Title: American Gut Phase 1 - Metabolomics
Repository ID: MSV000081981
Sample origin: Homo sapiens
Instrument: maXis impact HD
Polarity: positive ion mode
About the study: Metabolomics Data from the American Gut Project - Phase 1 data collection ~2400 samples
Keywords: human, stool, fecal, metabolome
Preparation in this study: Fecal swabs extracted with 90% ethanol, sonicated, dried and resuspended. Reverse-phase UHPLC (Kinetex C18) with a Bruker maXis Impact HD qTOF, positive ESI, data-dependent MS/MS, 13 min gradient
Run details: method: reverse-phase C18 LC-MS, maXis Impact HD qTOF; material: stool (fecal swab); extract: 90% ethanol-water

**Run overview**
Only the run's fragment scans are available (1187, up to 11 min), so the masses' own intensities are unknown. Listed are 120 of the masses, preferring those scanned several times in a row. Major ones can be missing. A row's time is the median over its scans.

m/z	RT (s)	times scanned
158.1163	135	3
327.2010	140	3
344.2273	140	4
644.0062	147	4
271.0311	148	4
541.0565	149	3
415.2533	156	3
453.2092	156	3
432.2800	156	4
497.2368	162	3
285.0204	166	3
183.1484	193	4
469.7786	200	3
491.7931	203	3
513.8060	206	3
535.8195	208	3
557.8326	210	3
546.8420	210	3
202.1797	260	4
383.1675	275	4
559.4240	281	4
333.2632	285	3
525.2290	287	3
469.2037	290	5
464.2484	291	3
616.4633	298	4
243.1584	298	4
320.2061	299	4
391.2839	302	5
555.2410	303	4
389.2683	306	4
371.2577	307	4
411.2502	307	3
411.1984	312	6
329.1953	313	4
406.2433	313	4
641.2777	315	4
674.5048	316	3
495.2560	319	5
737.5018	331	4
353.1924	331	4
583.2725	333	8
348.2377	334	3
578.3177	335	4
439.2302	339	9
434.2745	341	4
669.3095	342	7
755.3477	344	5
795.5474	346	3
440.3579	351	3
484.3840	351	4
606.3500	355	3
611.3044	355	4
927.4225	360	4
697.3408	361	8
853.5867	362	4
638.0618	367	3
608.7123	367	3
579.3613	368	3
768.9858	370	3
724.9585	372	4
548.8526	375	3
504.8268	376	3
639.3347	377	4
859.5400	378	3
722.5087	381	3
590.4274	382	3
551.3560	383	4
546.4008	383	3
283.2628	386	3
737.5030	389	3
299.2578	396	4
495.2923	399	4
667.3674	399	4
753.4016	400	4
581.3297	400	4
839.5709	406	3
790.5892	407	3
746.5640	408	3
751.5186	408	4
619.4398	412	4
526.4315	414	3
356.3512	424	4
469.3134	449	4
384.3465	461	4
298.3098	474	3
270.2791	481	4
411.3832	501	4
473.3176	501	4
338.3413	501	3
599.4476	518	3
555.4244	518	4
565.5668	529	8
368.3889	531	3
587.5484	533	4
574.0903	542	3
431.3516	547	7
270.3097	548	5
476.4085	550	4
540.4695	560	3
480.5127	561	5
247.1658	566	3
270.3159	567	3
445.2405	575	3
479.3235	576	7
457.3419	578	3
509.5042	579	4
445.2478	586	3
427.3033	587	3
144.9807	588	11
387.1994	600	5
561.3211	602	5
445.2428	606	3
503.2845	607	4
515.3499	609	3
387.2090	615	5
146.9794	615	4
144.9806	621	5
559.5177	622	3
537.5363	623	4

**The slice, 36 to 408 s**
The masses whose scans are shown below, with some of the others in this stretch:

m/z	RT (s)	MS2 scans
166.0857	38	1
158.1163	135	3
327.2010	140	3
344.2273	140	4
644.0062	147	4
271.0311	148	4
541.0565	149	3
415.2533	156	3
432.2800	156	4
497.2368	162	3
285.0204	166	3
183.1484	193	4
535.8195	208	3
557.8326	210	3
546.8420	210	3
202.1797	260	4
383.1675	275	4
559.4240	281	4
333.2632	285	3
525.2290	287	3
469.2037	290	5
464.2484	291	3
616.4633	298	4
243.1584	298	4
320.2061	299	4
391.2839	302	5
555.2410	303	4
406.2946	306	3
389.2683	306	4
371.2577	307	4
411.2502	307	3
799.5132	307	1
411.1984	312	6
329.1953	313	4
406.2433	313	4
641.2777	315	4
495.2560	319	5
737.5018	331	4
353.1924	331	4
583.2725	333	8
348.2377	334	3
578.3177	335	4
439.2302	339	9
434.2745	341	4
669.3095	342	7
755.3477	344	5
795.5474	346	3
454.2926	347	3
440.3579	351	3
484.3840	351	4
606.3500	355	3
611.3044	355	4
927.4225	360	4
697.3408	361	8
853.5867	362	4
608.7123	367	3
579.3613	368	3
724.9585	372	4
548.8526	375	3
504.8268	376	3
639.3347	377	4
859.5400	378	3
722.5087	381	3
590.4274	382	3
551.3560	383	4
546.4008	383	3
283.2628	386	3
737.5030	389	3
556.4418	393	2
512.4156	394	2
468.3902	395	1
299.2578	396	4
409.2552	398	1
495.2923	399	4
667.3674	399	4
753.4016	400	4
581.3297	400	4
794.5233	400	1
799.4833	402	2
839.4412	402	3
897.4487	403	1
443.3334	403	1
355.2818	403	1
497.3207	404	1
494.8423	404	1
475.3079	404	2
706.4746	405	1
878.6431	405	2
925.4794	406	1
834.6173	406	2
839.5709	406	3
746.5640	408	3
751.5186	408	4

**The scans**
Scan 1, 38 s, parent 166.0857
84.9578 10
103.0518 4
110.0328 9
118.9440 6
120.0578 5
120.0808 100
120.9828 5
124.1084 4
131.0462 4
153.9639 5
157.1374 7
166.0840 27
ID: The ion is C9H12NO2+.
Assigned peaks: 166.0840 precursor; 120.0808 C8H10N+

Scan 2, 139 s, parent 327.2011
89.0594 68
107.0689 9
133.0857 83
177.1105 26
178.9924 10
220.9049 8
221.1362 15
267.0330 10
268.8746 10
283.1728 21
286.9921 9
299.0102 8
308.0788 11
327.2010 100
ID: Best structure, with high confidence: heptaethylene glycol, OCCOCCOCCOCCOCCOCCOCCO (C14H30O8, [M+H]+).
Assigned peaks: 327.2010 precursor; 133.0857 C6H13O3+; 89.0594 C4H9O2+
Candidates for C14H30O8 [M+H]+, with the chance of each: heptaethylene glycol, OCCOCCOCCOCCOCCOCCOCCO (1.00); none of these (0.00)

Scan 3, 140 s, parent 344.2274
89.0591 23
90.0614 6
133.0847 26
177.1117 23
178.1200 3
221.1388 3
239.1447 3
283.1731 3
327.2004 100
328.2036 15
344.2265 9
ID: Appears at about the same time as scan 2, and the two masses fit one molecule, C14H30O8, as [M+H]+ there and [M+NH4]+ here. Best structure, with high confidence: heptaethylene glycol, OCCOCCOCCOCCOCCOCCOCCO (C14H30O8, [M+NH4]+).
Assigned peaks: 344.2265 precursor; 327.2004 C14H31O8+; 177.1117 C8H17O4+; 133.0847 C6H13O3+; 89.0591 C4H9O2+
Candidates for C14H30O8 [M+NH4]+, with the chance of each: heptaethylene glycol, OCCOCCOCCOCCOCCOCCOCCO (0.96); none of these (0.04)

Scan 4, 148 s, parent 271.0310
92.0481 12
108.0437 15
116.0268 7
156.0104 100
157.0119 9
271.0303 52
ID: Neutral formula C9H10N4O2S2 ([M+H]+); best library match sulfamethizole, SMILES Cc1nnc(NS(=O)(=O)c2ccc(N)cc2)s1.
Assigned peaks: 271.0303 precursor; 156.0104 C6H6NO2S+; 116.0268 C3H6N3S+; 108.0437 C6H6NO+

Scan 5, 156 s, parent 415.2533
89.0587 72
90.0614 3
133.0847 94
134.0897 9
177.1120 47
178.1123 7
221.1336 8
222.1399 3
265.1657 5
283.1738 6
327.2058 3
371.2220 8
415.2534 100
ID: [M+H]+ of Nonaethylene glycol (C18H38O10); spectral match. OCCOCCOCCOCCOCCOCCOCCOCCOCCO.
Assigned peaks: 415.2534 precursor; 283.1738 C12H27O7+; 265.1657 C12H25O6+; 177.1120 C8H17O4+; 133.0847 C6H13O3+; 89.0587 C4H9O2+

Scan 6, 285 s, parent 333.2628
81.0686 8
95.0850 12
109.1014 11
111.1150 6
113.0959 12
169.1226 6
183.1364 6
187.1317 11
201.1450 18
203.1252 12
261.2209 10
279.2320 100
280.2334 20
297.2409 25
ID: Ion C18H37O5+, likely [M+H]+ of C18H36O5; structure open.
Assigned peaks: 297.2409 C18H33O3+; 279.2320 C18H31O2+; 261.2209 C18H29O+; 187.1317 C10H19O3+; 169.1226 C10H17O2+; 113.0959 C7H13O+; 109.1014 C8H13+; 95.0850 C7H11+
Candidates for C18H36O5 [M+H]+, with the chance of each: 10,11,12-trihydroxyoctadecanoic acid, CCCCCCC(O)C(O)C(O)CCCCCCCCC(=O)O (0.09); 9,11,12-trihydroxyoctadecanoic acid, CCCCCCC(O)C(O)CC(O)CCCCCCCC(=O)O (0.04); 9,10,12-trihydroxyoctadecanoic acid, CCCCCCC(O)CC(O)C(O)CCCCCCCC(=O)O (0.04); Isophloionolic acid, O=C(O)CCCCCCCC(O)C(O)CCCCCCCCO (0.03); none of these (0.80)

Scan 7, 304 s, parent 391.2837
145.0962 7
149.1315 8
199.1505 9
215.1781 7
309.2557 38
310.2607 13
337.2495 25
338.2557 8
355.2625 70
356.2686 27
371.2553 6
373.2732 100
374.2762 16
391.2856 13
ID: Tentative: 12-Ketolithocholic acid (C24H38O4, [M+H]+), CC(CCC(=O)O)C1CCC2C3CCC4CC(O)CCC4(C)C3CC(=O)C12C, or a close isomer.
Assigned peaks: 391.2856 precursor; 373.2732 C24H37O3+; 355.2625 C24H35O2+; 309.2557 C23H33+; 215.1781 C16H23+; 149.1315 C11H17+

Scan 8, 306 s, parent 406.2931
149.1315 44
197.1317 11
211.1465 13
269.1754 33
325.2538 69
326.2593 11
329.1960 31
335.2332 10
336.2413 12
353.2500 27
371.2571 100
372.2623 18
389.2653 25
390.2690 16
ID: Ion C24H40NO4+, likely [M+NH4]+ of C24H36O4; structure open. Class: Steroids and steroid derivatives.
Assigned peaks: 371.2571 C24H35O3+; 325.2538 C23H33O+; 269.1754 C15H25O4+; 211.1465 C16H19+; 197.1317 C15H17+; 149.1315 C11H17+
Candidates for C24H36O4 [M+NH4]+, with the chance of each: 3,12-Diketocholanic acid, CC(CCC(=O)O)C1CCC2C3CCC4CC(=O)CCC4(C)C3CC(=O)C12C (0.40); 3,7-Diketocholanic acid, CC(CCC(=O)O)C1CCC2C3C(=O)CC4CC(=O)CCC4(C)C3CCC12C (0.03); none of these (0.57)

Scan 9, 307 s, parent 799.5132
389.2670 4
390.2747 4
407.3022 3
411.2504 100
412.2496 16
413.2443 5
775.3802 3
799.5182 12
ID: Appears at about the same time as scan 8, and the two masses fit one molecule, C24H36O4, as [M+NH4]+ there and [2M+Na]+ here. That would make the ion C48H72NaO8+.

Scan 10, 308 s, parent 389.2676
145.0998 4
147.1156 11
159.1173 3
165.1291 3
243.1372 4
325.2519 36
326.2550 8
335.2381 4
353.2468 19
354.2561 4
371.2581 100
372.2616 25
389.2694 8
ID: Appears at about the same time as scan 8, and together they fit one molecule, C24H36O4, as [M+NH4]+ there and [M+H]+ here. The ion is then C24H37O4+.
Assigned peaks: 389.2694 precursor; 371.2581 C24H35O3+; 353.2468 C24H33O2+; 325.2519 C23H33O+; 147.1156 C11H15+

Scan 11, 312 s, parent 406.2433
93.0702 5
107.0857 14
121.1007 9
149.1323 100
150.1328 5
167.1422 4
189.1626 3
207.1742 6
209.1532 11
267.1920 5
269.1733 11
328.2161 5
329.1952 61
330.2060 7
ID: Ion C19H36NO8+, likely [M+NH4]+ of C19H32O8; structure open. Class: Carboxylic acids and derivatives.
Assigned peaks: 329.1952 C17H29O6+; 269.1733 C15H25O4+; 209.1532 C13H21O2+; 207.1742 C14H23O+; 149.1323 C11H17+; 121.1007 C9H13+; 107.0857 C8H11+; 93.0702 C7H9+

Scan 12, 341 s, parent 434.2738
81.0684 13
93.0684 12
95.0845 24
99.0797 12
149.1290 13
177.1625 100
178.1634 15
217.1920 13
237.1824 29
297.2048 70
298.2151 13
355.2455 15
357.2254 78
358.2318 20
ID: Ion C21H40NO8+, likely [M+NH4]+ of C21H36O8; structure open.
Assigned peaks: 357.2254 C19H33O6+; 355.2455 C20H35O5+; 298.2151 C20H28NO+; 297.2048 C17H29O4+; 177.1625 C13H21+; 99.0797 C6H11O+; 95.0845 C7H11+
Candidates for C21H36O8 [M+NH4]+, with the chance of each: [7-acetyloxy-4,4-bis(3-acetyloxypropyl)heptyl] acetate, CC(=O)OCCCC(CCCOC(C)=O)(CCCOC(C)=O)CCCOC(C)=O (0.07); [(2S,3S,4R)-2,3,4-triacetyloxytridecyl] acetate, CCCCCCCCCC(OC(C)=O)C(OC(C)=O)C(COC(C)=O)OC(C)=O (0.05); none of these (0.88)

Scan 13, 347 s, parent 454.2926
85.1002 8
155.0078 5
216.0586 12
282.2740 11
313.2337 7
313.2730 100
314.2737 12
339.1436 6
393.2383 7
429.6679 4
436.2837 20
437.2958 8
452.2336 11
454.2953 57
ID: lysophosphatidylethanolamine; LPE 16:0; C21H44NO7P; [M+H]+.
Assigned peaks: 454.2953 precursor; 436.2837 C21H43NO6P+; 393.2383 C19H38O6P+; 313.2730 C19H37O3+; 85.1002 C6H13+

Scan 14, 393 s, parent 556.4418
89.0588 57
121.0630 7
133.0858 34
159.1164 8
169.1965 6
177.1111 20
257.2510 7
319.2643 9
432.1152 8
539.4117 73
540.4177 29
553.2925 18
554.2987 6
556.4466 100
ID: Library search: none. Formula: undetermined. Fragments with one fitting formula: 159.1164 C12H15+, 89.0588 C4H9O2+. Commonly read as 89.0588 (polyethylene glycol unit), though other structures fit.

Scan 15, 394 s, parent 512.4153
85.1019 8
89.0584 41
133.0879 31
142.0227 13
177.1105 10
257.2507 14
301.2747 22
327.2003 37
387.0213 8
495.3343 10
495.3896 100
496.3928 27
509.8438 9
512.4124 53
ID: Best ion formula, uncertain: C26H58NO8+. A better scan would help confirm this.
Assigned peaks: 495.3896 C26H55O8+; 327.2003 C14H31O8+; 85.1019 C6H13+

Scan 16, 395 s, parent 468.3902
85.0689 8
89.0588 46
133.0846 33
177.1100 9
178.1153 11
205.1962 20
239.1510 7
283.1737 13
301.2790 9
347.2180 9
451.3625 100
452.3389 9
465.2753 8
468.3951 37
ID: Ion C24H54NO7+, likely [M+NH4]+ of C24H50O7; structure open. A better scan would help confirm this.
Assigned peaks: 451.3625 C24H51O7+; 283.1737 C12H27O7+
Candidates for C24H50O7 [M+NH4]+, with the chance of each: Hexaethylene glycol monododecyl ether, CCCCCCCCCCCCOCCOCCOCCOCCOCCOCCO (0.24); none of these (0.76)

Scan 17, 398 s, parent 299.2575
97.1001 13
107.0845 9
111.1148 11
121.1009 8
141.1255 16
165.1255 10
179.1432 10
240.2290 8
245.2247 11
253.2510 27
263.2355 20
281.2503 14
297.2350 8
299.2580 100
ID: The ion is C18H35O3+. A better scan would help confirm this.

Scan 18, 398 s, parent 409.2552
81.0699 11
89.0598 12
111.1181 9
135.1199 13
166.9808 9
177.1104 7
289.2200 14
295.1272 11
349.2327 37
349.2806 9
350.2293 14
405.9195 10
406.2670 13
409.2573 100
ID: Best ion formula, uncertain: C21H38NaO6+. A better scan would help confirm this.

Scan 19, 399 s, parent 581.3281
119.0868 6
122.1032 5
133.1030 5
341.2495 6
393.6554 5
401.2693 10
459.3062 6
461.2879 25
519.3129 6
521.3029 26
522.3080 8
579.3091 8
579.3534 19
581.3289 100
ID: Best ion formula, uncertain: C29H50NaO10+. A better scan would help confirm this.

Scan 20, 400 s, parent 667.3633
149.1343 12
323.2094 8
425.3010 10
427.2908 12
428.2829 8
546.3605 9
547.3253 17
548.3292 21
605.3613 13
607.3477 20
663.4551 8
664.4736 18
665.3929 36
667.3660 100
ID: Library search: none. Formula: undetermined.

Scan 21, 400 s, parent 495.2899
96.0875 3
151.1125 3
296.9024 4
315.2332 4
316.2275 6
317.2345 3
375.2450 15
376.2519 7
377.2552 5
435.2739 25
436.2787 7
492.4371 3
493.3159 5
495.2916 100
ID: Best ion formula, uncertain: C25H44NaO8+. A better scan would help confirm this.

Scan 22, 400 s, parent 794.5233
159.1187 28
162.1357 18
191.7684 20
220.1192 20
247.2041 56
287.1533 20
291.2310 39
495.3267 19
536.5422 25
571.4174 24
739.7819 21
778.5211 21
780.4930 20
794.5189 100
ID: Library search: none. Formula: undetermined.

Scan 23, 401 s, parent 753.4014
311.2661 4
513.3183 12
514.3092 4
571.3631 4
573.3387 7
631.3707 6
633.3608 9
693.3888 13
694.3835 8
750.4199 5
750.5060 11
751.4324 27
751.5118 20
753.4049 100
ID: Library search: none. Formula: undetermined. Mass differences fit C6H12O6 to 573.3387.

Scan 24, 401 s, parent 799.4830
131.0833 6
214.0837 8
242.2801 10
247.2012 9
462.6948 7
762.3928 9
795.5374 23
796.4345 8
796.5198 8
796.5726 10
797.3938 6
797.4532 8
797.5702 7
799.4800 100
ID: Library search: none. Formula: undetermined.

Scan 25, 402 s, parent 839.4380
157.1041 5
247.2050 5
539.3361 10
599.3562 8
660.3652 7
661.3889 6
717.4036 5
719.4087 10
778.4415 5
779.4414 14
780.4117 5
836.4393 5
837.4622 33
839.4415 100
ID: Best ion formula, uncertain: C41H68NaO16+. A better scan would help confirm this.

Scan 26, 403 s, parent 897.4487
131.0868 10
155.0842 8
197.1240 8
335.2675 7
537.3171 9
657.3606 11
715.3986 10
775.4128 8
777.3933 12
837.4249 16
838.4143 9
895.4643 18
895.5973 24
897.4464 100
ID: Best ion formula, uncertain: C43H70NaO18+. A better scan would help confirm this.

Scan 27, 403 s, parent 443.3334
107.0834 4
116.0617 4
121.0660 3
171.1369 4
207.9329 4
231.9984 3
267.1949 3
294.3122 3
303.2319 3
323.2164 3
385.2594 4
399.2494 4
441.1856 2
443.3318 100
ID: Best ion formula, uncertain: C23H48NaO6+. Another ion of the same compound would help confirm this.

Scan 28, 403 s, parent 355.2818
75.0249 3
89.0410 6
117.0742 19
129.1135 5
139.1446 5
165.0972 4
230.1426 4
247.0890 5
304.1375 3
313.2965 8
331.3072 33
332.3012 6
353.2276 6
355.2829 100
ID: Best ion formula, uncertain: C21H39O4+. A better scan would help confirm this.

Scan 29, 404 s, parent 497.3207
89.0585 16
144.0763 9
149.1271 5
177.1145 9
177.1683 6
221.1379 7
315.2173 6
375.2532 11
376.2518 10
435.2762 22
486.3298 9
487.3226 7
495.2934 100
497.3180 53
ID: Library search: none. Formula: undetermined. Fragments with one fitting formula: 144.0763 C5H10N3O2+.

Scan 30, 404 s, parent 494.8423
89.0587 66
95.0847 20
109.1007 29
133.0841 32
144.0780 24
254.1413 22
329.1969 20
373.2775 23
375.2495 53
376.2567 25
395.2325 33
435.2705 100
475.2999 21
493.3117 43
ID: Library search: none. Formula: undetermined. Fragments with one fitting formula: 109.1007 C8H13+, 95.0847 C7H11+, 89.0587 C4H9O2+. Commonly read as 89.0587 (polyethylene glycol unit), though other structures fit.

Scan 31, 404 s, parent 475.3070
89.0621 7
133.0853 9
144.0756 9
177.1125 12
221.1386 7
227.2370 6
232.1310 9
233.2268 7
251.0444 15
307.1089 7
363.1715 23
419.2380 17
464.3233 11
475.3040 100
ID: Best ion formula, uncertain: C28H43O6+. A better scan would help confirm this.

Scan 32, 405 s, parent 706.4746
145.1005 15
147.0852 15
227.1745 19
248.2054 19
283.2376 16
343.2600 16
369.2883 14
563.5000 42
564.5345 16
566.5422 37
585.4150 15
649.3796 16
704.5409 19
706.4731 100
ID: Best ion formula, uncertain: C36H68NO12+. This spectrum alone may not be enough to confirm it. Some main peaks are unassigned, so the spectrum may be mixed.

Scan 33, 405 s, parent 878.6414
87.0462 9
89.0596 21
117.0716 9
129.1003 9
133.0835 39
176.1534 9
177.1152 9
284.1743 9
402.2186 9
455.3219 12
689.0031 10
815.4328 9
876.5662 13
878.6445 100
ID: Best ion formula, uncertain: C43H92NO16+. A better scan would help confirm this.

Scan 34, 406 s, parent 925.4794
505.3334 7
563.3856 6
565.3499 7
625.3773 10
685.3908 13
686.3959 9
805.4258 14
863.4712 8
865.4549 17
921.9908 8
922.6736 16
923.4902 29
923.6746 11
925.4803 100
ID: Best ion formula, uncertain: C45H74NaO18+. A better scan would help confirm this.
Assigned peaks: 925.4803 precursor; 865.4549 C43H70NaO16+; 863.4712 C44H72NaO15+; 686.3959 C37H59NaO10+•; 685.3908 C37H58NaO10+; 565.3499 C33H50NaO6+

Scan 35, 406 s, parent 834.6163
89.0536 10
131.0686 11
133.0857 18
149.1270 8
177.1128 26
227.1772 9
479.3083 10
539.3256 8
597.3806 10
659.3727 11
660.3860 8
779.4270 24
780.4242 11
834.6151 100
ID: Best ion formula, uncertain: C41H88NO15+. A better scan would help confirm this.

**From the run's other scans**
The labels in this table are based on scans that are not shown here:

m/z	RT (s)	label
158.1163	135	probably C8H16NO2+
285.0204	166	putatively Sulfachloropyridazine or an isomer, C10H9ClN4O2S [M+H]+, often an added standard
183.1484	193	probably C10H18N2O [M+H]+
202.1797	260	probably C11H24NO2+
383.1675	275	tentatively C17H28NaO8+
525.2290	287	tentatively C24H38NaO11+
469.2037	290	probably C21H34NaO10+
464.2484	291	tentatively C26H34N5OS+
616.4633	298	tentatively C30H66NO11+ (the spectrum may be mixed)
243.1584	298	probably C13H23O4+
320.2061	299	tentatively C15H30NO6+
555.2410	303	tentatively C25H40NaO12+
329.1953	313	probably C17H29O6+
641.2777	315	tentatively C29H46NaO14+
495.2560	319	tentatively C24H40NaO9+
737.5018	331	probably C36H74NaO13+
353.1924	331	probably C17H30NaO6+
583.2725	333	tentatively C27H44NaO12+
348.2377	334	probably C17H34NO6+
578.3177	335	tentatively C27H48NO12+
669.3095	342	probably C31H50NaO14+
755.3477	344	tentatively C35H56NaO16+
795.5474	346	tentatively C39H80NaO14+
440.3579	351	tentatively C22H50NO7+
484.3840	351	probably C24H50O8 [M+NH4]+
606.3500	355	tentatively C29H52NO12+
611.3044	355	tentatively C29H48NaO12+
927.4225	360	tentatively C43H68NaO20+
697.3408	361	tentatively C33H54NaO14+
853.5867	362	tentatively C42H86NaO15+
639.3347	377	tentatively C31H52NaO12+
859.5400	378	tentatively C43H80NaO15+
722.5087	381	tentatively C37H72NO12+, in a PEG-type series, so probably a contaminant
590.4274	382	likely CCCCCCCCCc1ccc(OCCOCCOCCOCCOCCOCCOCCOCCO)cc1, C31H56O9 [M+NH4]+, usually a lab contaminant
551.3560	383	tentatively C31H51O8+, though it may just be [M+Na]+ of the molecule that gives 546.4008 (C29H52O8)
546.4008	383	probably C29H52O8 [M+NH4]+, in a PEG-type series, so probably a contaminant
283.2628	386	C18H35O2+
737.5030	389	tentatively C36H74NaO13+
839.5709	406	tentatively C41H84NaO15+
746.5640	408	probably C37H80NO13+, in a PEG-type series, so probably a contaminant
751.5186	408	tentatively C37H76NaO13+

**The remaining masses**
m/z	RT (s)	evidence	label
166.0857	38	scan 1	C9H12NO2+
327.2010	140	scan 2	heptaethylene glycol, C14H30O8 [M+H]+, usually a lab contaminant
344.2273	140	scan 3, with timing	probably [M+NH4]+ of the molecule that gives 327.2010 (heptaethylene glycol), usually a lab contaminant
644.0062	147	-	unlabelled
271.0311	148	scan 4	putatively sulfamethizole, C9H10N4O2S2 [M+H]+, often an added standard
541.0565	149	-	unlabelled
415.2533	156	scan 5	putatively Nonaethylene glycol, C18H38O10 [M+H]+, usually a lab contaminant
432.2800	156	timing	probably [M+NH4]+ of the molecule that gives 415.2533 (putatively Nonaethylene glycol), usually a lab contaminant
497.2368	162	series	probably an ethoxylated polymer, one of a series with steps of C2H4O
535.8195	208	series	probably an ethoxylated polymer, one of a series with steps of C2H4O
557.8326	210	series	probably an ethoxylated polymer, one of a series with steps of C2H4O
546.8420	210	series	probably an ethoxylated polymer, one of a series with steps of C2H4O
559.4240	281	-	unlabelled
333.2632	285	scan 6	probably C18H36O5 [M+H]+
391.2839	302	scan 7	tentatively 12-Ketolithocholic acid or an isomer, C24H38O4 [M+H]+
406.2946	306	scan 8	probably C24H36O4 [M+NH4]+
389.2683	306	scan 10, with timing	probably [M+H]+ of the molecule that gives 406.2946 (C24H36O4)
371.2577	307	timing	probably [M+H-H2O]+ of the molecule that gives 406.2946 (C24H36O4)
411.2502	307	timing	probably [M+Na]+ of the molecule that gives 406.2946 (C24H36O4)
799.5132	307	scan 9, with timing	probably [2M+Na]+ of the molecule that gives 406.2946 (C24H36O4)
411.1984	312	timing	probably [M+Na]+ of the molecule that gives 406.2433 (C19H32O8)
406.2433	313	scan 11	probably C19H32O8 [M+NH4]+
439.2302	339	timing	probably [M+Na]+ of the molecule that gives 434.2745 (C21H36O8)
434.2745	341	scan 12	probably C21H36O8 [M+NH4]+
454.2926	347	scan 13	LPE 16:0, C21H44NO7P [M+H]+
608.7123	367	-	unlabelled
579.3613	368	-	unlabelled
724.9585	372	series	probably an ethoxylated polymer, one of a series with steps of C2H4O
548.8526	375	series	probably an ethoxylated polymer, one of a series with steps of C2H4O
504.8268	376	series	probably an ethoxylated polymer, one of a series with steps of C2H4O
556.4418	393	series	probably an ethoxylated polymer, one of a series with steps of C2H4O
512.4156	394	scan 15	tentatively C26H58NO8+, in a PEG-type series, so probably a contaminant
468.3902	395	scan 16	probably C24H50O7 [M+NH4]+, in a PEG-type series, so probably a contaminant
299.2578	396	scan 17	probably C18H35O3+
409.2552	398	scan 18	tentatively C21H38NaO6+
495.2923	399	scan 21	tentatively C25H44NaO8+
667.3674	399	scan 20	unlabelled
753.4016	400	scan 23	unlabelled
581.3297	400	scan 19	tentatively C29H50NaO10+
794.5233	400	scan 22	unlabelled
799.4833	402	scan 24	unlabelled
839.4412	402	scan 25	tentatively C41H68NaO16+
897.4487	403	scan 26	tentatively C43H70NaO18+
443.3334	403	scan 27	tentatively C23H48NaO6+
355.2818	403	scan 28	tentatively C21H39O4+
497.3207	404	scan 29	unlabelled
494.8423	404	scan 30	unlabelled
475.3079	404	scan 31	tentatively C28H43O6+
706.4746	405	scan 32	tentatively C36H68NO12+ (the spectrum may be mixed)
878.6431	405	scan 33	tentatively C43H92NO16+, in a PEG-type series, so probably a contaminant
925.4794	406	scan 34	tentatively C45H74NaO18+
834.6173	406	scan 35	tentatively C41H88NO15+, in a PEG-type series, so probably a contaminant

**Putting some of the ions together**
- At 140 s, 2 masses probably come from one molecule, heptaethylene glycol (C14H30O8), usually a lab contaminant: 327.2010 [M+H]+ and 344.2273 [M+NH4]+.
- At 156 s, 2 masses probably come from one molecule, putatively Nonaethylene glycol (C18H38O10), usually a lab contaminant: 415.2533 [M+H]+ and 432.2800 [M+NH4]+.
- At 306 s, 5 masses probably come from one molecule, C24H36O4: 406.2946 [M+NH4]+, 389.2683 [M+H]+, 411.2502 [M+Na]+, 371.2577 [M+H-H2O]+ and 799.5132 [2M+Na]+.
- At 313 s, 2 masses probably come from one molecule, C19H32O8: 406.2433 [M+NH4]+ and 411.1984 [M+Na]+.
- At 341 s, 2 masses probably come from one molecule, C21H36O8: 434.2745 [M+NH4]+ and 439.2302 [M+Na]+.